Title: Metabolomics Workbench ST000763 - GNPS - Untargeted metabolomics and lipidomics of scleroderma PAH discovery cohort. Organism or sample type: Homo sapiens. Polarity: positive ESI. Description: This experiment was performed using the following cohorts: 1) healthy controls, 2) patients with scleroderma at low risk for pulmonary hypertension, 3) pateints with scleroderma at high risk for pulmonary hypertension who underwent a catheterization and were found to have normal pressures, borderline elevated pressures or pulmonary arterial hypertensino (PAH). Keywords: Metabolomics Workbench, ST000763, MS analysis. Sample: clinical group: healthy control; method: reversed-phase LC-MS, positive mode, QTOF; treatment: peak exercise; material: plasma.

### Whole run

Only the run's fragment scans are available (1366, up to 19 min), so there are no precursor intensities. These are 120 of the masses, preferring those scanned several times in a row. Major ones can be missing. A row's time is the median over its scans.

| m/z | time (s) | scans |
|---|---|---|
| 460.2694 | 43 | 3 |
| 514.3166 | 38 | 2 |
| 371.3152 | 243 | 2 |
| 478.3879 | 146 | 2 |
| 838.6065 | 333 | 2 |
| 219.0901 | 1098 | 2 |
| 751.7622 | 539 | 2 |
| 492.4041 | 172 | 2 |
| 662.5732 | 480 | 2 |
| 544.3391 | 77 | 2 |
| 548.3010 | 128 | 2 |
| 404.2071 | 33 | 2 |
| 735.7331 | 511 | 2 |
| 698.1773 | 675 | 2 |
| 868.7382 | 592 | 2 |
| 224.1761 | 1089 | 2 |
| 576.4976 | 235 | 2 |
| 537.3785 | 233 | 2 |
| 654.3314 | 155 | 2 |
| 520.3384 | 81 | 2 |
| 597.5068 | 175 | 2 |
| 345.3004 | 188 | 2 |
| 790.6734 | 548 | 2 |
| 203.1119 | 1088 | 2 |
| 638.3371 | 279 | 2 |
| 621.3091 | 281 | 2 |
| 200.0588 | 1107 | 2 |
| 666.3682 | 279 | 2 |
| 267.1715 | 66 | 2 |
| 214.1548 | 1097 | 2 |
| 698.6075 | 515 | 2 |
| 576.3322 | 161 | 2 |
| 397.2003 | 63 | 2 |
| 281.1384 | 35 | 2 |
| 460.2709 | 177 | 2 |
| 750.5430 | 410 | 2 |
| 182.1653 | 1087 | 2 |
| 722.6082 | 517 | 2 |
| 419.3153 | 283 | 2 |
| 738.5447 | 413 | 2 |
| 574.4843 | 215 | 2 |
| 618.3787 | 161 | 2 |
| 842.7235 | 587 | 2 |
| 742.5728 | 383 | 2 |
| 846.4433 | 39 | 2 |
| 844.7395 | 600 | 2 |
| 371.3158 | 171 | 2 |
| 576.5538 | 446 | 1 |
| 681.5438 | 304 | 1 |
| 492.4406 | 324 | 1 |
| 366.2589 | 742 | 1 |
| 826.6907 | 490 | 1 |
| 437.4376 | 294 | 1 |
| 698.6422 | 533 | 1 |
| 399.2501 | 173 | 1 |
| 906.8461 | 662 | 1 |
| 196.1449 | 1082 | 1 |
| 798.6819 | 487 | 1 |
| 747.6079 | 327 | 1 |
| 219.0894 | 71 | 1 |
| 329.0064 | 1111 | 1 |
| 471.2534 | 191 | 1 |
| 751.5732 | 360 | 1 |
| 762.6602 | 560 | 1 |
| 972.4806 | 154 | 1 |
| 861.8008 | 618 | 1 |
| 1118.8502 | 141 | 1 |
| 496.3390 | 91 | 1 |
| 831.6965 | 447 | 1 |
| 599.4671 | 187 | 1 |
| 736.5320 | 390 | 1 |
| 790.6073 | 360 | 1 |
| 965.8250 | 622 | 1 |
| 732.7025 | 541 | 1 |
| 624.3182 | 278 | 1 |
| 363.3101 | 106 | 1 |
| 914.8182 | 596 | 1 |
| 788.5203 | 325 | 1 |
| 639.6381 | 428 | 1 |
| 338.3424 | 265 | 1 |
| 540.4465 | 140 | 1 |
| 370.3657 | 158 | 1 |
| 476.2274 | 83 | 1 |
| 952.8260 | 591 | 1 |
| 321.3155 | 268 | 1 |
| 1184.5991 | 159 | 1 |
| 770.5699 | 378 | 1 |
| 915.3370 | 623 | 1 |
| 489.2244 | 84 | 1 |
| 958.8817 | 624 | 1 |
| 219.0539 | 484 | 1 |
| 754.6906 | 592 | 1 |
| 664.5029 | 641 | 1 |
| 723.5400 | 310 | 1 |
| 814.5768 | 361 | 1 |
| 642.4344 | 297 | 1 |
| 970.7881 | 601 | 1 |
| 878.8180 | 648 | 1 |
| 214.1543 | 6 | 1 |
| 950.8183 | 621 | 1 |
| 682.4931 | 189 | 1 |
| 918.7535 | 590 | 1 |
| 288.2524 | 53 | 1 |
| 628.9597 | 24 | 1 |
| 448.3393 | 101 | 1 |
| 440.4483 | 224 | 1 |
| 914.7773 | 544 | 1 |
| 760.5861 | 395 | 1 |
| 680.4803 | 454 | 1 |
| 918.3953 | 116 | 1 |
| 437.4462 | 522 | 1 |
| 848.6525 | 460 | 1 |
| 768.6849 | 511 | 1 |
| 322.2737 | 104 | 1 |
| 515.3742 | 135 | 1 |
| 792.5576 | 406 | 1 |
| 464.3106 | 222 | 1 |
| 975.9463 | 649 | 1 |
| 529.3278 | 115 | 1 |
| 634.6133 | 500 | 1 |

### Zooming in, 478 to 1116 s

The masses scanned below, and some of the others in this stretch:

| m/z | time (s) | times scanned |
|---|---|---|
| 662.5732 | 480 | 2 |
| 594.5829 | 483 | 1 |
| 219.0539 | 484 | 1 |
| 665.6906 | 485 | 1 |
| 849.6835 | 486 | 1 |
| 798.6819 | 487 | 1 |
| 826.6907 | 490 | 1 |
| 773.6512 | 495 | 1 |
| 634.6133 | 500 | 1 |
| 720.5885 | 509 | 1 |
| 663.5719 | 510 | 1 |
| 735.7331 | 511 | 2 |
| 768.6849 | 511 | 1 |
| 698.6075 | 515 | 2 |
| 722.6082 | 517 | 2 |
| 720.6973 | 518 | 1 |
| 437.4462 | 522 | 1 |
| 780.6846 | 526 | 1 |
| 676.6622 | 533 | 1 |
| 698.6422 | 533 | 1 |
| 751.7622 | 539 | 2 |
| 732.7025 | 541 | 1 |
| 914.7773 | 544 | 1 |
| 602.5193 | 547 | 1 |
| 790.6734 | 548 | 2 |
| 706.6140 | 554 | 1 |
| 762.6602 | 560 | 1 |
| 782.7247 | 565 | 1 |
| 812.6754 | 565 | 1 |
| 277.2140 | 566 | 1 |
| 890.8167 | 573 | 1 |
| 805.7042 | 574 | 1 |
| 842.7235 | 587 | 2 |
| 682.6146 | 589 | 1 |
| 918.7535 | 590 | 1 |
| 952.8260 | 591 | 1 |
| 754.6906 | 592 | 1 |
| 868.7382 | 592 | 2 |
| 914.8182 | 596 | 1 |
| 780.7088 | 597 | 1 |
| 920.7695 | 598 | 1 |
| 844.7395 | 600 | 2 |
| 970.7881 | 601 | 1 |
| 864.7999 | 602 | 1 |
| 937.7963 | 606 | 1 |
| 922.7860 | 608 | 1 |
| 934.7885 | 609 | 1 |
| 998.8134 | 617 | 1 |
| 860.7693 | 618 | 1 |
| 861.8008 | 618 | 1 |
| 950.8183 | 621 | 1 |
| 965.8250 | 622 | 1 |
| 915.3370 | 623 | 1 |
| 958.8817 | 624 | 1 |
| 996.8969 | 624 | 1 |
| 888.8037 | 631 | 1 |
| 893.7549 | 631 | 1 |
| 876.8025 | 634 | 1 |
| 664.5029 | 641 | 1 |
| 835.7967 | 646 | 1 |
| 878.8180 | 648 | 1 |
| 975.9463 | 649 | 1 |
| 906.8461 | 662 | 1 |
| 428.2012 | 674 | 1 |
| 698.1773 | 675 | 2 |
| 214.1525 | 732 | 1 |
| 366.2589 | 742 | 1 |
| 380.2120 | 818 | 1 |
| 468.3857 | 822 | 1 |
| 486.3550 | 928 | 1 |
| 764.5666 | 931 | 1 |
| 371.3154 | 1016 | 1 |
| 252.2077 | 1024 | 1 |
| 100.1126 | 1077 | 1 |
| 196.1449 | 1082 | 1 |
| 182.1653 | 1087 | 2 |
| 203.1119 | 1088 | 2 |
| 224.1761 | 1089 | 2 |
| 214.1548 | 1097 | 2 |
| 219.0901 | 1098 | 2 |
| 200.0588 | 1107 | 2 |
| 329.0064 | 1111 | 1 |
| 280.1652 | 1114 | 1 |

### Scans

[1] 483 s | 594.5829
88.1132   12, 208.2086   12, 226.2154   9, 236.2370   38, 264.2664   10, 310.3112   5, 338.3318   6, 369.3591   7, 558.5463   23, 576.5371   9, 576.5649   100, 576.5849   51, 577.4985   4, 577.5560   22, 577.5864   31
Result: Best ion formula, uncertain: C38H76NO3+.

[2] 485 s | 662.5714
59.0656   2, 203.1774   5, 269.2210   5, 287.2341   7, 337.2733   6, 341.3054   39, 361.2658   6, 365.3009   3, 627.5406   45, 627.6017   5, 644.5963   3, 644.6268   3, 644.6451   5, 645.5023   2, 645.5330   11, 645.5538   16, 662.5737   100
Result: The ion is C41H76NO5+. A better scan would help confirm this.

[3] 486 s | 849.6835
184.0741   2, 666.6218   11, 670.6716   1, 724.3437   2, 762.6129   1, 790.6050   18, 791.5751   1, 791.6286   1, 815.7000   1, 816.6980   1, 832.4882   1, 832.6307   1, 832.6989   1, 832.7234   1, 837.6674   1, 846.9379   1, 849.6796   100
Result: [M+Na]+ of SM 43:2;O2, C48H95N2O6P. Confidence 0.96.
Peaks:
- 666.6218 = C45H80NO2+
- 790.6050 = C45H86NNaO6P+ loss of C3H9N
- 849.6796 = C48H95N2NaO6P+ (precursor)

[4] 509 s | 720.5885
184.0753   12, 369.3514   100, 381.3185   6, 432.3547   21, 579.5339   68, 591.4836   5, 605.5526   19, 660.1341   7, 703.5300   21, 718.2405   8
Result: The ion is C45H79NNaO4+. Another ion of the same compound would help confirm this. Confidence 0.98.
Peaks:
- 184.0753 = C12H10NO+
- 605.5526 = C39H73O4+ loss of C6H6NNa

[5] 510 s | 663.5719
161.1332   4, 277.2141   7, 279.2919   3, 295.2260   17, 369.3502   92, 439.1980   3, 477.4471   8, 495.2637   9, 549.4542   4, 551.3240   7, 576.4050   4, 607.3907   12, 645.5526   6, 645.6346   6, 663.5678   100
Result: Likely formula C45H74O3 ([M+H]+, ion C45H75O3+). Confidence 0.92. Class: Steroids and steroid derivatives.
Peaks:
- 161.1332 = C12H17+
- 295.2260 = C18H31O3+
- 369.3502 = C27H45+
- 477.4471 = C35H57+ loss of C10H18O3
- 663.5678 = C45H75O3+ (precursor)

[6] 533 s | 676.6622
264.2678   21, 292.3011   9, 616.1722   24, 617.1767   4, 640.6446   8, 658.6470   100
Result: Tentatively the lipid Cer 44:2;O2 (C44H85NO3, [M+H]+). Confidence 0.57.
Peaks:
- 264.2678 = C18H34N+
- 292.3011 = C20H38N+
- 658.6470 = C44H84NO2+ loss of H2O

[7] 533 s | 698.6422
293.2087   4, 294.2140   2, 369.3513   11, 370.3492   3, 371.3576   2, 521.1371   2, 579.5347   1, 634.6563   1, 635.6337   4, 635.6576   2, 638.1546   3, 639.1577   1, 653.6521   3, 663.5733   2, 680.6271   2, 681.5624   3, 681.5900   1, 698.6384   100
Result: Appears at about the same time as scan 6, and the two masses fit one molecule, C44H85NO3, as [M+H]+ there and [M+Na]+ here. Tentatively the lipid Cer 44:2;O2 (C44H85NO3, [M+Na]+). Another ion of the same compound would help confirm this. Confidence 0.54.
Peaks:
- 293.2087 = C16H30NaO3+
- 370.3492 = C26H44N+
- 635.6337 = C42H83O3+ loss of C2H2NNa
- 698.6384 = C44H85NNaO3+ (precursor)

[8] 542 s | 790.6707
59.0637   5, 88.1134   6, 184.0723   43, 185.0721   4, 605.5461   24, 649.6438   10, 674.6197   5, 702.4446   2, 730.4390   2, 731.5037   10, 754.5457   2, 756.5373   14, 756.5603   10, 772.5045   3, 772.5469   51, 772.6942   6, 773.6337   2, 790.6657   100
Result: Best ion formula, uncertain: C45H93NO7P+.

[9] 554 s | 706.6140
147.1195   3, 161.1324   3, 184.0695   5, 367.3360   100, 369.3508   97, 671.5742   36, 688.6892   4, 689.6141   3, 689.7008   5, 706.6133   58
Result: The ion is C47H80NO3+. Confidence 1.00. Class: Steroids and steroid derivatives.
Peaks:
- 367.3360 = C27H43+
- 369.3508 = C27H45+
- 671.5742 = C47H75O2+ loss of H2O + NH3
- 706.6133 = C47H80NO3+ (precursor)

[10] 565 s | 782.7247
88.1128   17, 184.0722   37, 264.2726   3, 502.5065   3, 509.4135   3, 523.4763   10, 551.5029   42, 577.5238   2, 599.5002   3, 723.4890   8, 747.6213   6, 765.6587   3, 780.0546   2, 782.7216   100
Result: The ion is best explained as C48H96NO6+.
Peaks:
- 88.1128 = C5H14N+
- 551.5029 = C35H67O4+
- 782.7216 = C48H96NO6+ (precursor)

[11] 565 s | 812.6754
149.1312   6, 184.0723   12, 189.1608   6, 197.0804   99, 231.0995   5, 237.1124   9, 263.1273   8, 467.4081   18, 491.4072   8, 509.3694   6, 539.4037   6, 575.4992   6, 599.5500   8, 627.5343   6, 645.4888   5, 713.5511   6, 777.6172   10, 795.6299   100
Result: Best ion formula, uncertain: C51H90NO6+. A better scan would help confirm this. Confidence 0.76.
Peaks:
- 197.0804 = C10H13O4+
- 237.1124 = C13H17O4+
- 263.1273 = C15H19O4+
- 467.4081 = C29H55O4+
- 491.4072 = C31H55O4+
- 627.5343 = C41H71O4+ loss of C10H19NO2

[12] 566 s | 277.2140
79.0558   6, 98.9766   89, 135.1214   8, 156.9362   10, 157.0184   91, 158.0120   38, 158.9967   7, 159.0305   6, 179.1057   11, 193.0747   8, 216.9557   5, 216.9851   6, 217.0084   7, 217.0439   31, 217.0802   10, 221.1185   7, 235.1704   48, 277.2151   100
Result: Formula: undetermined. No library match.

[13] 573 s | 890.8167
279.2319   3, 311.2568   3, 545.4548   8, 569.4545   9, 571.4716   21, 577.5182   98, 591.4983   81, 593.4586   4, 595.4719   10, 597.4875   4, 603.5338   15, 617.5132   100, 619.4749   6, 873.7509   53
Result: Best ion formula, uncertain: C56H108NO6+. This spectrum alone may not be enough to confirm it. Confidence 0.69.
Peaks:
- 577.5182 = C37H69O4+
- 591.4983 = C37H67O5+
- 603.5338 = C39H71O4+

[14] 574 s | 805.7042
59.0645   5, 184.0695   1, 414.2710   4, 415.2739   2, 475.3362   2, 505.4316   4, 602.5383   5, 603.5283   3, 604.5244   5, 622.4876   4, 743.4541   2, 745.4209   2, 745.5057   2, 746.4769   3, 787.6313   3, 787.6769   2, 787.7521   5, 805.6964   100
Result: Formula: undetermined. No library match.

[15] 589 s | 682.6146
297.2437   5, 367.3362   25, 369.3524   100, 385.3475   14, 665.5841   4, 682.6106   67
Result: The ion is C45H80NO3+. Confidence 1.00. Class: Steroids and steroid derivatives.
Peaks:
- 297.2437 = C18H33O3+
- 367.3362 = C27H43+
- 369.3524 = C27H45+
- 385.3475 = C27H45O+
- 665.5841 = C45H77O3+ loss of NH3
- 682.6106 = C45H80NO3+ (precursor)

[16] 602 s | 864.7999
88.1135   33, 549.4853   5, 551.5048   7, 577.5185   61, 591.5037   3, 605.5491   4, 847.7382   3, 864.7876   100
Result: The ion is C54H106NO6+. Confidence 0.98. Class: Glycerolipids.
Peaks:
- 549.4853 = C35H65O4+
- 551.5048 = C35H67O4+
- 577.5185 = C37H69O4+
- 605.5491 = C39H73O4+

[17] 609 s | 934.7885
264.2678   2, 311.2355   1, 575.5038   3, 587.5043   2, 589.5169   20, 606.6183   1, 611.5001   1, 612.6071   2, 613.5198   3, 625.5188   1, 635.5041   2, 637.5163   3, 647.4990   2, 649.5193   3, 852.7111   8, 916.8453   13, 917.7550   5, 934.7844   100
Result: The ion is C60H104NO6+. Confidence 0.99. Class: Glycerolipids.
Peaks:
- 264.2678 = C18H34N+
- 311.2355 = C22H31O+
- 575.5038 = C37H67O4+
- 587.5043 = C38H67O4+
- 589.5169 = C38H69O4+
- 606.6183 = C40H80NO2+
- 612.6071 = C42H78NO+
- 613.5198 = C40H69O4+
- 625.5188 = C41H69O4+
- 635.5041 = C42H67O4+
- 637.5163 = C42H69O4+
- 649.5193 = C43H69O4+
- 852.7111 = C54H94NO6+ loss of C6H10
- 917.7550 = C60H101O6+ loss of NH3
- 934.7844 = C60H104NO6+ (precursor)

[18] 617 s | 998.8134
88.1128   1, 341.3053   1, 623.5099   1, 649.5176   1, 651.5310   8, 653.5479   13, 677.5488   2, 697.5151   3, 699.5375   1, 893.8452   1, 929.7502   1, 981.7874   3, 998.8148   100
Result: Level 3: TG 62:11 | C65H104O6 | [M+NH4]+.
Peaks:
- 88.1128 = C5H14N+
- 341.3053 = C21H41O3+
- 649.5176 = C43H69O4+
- 653.5479 = C43H73O4+
- 677.5488 = C45H73O4+
- 699.5375 = C47H71O4+
- 981.7874 = C65H105O6+ loss of NH3
- 998.8148 = C65H108NO6+ (precursor)

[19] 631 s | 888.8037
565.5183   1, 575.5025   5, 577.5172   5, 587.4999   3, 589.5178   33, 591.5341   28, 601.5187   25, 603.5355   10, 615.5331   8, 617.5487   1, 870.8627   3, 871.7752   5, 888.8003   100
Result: [M+NH4]+ of TG 53:3, C56H102O6 (rule-based lipid annotation).
Peaks:
- 575.5025 = C37H67O4+
- 577.5172 = C37H69O4+
- 589.5178 = C38H69O4+
- 591.5341 = C38H71O4+
- 601.5187 = C39H69O4+
- 603.5355 = C39H71O4+
- 615.5331 = C40H71O4+
- 871.7752 = C56H103O6+ loss of NH3
- 888.8003 = C56H106NO6+ (precursor)

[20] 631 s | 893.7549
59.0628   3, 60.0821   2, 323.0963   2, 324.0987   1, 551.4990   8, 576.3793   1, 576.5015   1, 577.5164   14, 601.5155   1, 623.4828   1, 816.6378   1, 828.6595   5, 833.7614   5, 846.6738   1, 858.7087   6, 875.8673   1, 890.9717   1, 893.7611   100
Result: Comes out with scan 19, and the two masses fit one molecule, C56H102O6, as [M+NH4]+ there and [M+Na]+ here. So this ion is probably C56H102NaO6+.
Peaks:
- 551.4990 = C33H68NaO4+
- 601.5155 = C37H70NaO4+
- 893.7611 = C56H102NaO6+ (precursor)

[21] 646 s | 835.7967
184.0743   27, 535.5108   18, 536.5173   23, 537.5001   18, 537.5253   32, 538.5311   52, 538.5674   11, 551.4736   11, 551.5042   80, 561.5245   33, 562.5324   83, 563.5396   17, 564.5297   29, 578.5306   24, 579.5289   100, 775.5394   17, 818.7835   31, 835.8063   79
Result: Best ion formula, uncertain: C53H104NO5+. The selected precursor is its M+1 isotope peak. Confidence 0.80.

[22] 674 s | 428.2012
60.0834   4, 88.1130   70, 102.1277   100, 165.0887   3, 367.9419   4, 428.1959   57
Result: Small ions: 102.1277 C6H16N+, 88.1130 C5H14N+. Formula: undetermined. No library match.

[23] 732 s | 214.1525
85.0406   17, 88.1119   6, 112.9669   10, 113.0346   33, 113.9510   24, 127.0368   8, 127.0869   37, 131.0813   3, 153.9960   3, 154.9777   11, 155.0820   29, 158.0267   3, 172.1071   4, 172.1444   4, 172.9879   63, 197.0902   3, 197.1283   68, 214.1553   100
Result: Likely formula C10H19N3O2 ([M+H]+, ion C10H20N3O2+). Confidence 0.78.
Peaks:
- 85.0406 = C3H5N2O+ loss of C7H15NO
- 88.1119 = C5H14N+ loss of C5H6N2O2
- 113.0346 = C4H5N2O2+ loss of C6H15N
- 127.0869 = C6H11N2O+ loss of C4H9NO
- 131.0813 = C5H11N2O2+ loss of C5H9N
- 155.0820 = C7H11N2O2+ loss of C3H9N
- 172.1444 = C8H18N3O+ loss of C2H2O
- 197.1283 = C10H17N2O2+ loss of NH3
- 214.1553 = C10H20N3O2+ (precursor)

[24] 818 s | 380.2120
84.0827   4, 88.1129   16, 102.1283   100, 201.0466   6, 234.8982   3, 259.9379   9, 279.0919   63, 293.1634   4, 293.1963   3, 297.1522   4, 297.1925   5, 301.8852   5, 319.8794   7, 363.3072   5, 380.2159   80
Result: Small ions: 102.1283 C6H16N+, 88.1129 C5H14N+. Formula: undetermined. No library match.

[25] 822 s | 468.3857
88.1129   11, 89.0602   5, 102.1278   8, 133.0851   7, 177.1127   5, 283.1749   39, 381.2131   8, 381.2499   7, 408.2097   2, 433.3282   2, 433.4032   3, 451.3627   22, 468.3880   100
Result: Small ions: 102.1278 C6H16N+, 89.0602 C4H9O2+, 88.1129 C5H14N+. Formula: undetermined. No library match.

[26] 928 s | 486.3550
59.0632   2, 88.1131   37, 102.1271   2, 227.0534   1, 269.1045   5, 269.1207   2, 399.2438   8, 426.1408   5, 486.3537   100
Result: Small ions: 102.1271 C6H16N+, 88.1131 C5H14N+. Formula: undetermined. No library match.

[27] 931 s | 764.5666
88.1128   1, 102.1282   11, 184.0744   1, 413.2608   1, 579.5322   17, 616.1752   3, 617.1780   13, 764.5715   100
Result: Small ions: 102.1282 C6H16N+, 88.1128 C5H14N+. Formula: undetermined. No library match.

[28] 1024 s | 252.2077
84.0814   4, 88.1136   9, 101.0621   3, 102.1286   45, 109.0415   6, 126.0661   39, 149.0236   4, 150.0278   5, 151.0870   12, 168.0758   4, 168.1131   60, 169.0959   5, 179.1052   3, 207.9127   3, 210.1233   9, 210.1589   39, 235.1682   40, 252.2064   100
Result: Small ions: 151.0870 C8H11N2O+, 126.0661 C5H8N3O+, 102.1286 C6H16N+, 84.0814 C5H10N+. Ranked ion formulas (unconfirmed): C14H26N3O+ 0.13. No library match.

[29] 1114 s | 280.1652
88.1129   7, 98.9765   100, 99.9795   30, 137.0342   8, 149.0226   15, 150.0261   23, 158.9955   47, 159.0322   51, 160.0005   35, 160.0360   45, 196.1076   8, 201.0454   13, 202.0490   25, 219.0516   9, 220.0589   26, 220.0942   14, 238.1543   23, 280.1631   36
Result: Mass differences fit C2H2O to 238.1543. Small ions: 88.1129 C5H14N+. Formula: undetermined. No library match.

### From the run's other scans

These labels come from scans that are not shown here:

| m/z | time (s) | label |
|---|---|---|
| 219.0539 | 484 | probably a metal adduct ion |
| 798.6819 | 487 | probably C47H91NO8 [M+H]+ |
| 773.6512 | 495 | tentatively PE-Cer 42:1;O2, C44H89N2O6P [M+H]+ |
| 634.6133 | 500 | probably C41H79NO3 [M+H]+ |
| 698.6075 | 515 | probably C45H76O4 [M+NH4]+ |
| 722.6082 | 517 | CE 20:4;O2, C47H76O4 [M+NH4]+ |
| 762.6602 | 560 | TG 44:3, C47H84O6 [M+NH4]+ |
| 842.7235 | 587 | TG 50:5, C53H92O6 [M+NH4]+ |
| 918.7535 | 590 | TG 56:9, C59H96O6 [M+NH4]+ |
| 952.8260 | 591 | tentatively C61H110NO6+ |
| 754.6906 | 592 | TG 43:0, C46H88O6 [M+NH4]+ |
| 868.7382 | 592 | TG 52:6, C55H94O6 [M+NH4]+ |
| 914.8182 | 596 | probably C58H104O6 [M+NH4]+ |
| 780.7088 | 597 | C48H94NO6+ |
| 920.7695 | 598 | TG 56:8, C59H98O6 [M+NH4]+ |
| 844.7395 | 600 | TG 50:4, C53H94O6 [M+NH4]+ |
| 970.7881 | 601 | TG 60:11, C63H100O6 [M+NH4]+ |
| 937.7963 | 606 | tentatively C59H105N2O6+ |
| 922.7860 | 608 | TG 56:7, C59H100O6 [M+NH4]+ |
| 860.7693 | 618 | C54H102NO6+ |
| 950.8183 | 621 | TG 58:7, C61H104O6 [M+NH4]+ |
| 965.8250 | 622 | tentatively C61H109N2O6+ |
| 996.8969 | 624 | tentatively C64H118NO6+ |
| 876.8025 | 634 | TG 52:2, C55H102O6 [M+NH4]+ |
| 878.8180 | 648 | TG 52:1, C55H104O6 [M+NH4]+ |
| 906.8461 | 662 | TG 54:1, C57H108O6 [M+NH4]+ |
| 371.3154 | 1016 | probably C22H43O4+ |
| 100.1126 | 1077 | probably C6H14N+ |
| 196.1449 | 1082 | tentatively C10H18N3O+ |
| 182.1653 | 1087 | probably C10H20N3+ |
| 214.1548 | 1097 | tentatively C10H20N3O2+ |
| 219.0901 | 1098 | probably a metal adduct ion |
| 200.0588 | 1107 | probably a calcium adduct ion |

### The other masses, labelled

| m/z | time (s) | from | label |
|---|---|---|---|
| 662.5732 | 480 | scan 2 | probably C41H76NO5+ |
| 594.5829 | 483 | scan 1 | tentatively C38H76NO3+ |
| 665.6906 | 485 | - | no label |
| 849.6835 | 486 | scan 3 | SM 43:2;O2, C48H95N2O6P [M+Na]+ |
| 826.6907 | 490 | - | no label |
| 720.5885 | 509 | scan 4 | probably C45H79NNaO4+ |
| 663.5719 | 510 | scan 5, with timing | probably [M+H-H2O]+ of the molecule that gives 698.6075 (C45H76O4) |
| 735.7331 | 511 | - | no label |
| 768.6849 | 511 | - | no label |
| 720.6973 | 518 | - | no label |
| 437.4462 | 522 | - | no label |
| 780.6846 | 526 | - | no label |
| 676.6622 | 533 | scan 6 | tentatively Cer 44:2;O2, C44H85NO3 [M+H]+ |
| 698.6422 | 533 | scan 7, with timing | probably [M+Na]+ of the molecule that gives 676.6622 (tentatively Cer 44:2;O2) |
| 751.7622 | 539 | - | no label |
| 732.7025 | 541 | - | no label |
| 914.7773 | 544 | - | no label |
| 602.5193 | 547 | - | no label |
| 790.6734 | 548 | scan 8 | tentatively C45H93NO7P+ |
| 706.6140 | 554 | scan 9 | C47H80NO3+ |
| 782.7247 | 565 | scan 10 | C48H96NO6+ |
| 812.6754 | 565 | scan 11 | tentatively C51H90NO6+ |
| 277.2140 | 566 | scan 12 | no label |
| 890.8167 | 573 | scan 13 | tentatively C56H108NO6+ |
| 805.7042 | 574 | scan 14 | no label |
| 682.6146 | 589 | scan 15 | C45H80NO3+ |
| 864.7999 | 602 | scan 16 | C54H106NO6+ |
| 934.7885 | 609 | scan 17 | C60H104NO6+ |
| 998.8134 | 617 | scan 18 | TG 62:11, C65H104O6 [M+NH4]+ |
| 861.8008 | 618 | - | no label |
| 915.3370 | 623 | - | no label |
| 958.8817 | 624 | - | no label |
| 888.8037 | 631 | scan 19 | TG 53:3, C56H102O6 [M+NH4]+ |
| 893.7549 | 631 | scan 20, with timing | probably [M+Na]+ of the molecule that gives 888.8037 (TG 53:3) |
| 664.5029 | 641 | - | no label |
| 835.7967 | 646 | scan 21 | perhaps an isotope peak of C53H104NO5+ |
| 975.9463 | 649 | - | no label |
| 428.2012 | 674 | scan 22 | no label |
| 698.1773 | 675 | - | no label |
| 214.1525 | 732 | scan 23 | probably C10H19N3O2 [M+H]+ |
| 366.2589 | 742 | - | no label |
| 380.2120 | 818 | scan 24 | no label |
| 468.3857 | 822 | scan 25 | no label |
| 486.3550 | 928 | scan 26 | no label |
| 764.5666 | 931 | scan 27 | no label |
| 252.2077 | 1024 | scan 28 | no label |
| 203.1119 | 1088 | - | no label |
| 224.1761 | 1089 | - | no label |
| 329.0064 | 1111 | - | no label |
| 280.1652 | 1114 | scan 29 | no label |

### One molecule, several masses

- At 515 s, 2 masses probably come from one molecule, C45H76O4: 698.6075 [M+NH4]+ and 663.5719 [M+H-H2O]+.
- At 533 s, 2 masses probably come from one molecule, tentatively Cer 44:2;O2 (C44H85NO3): 676.6622 [M+H]+ and 698.6422 [M+Na]+.
- At 631 s, 2 masses probably come from one molecule, TG 53:3 (C56H102O6): 888.8037 [M+NH4]+ and 893.7549 [M+Na]+.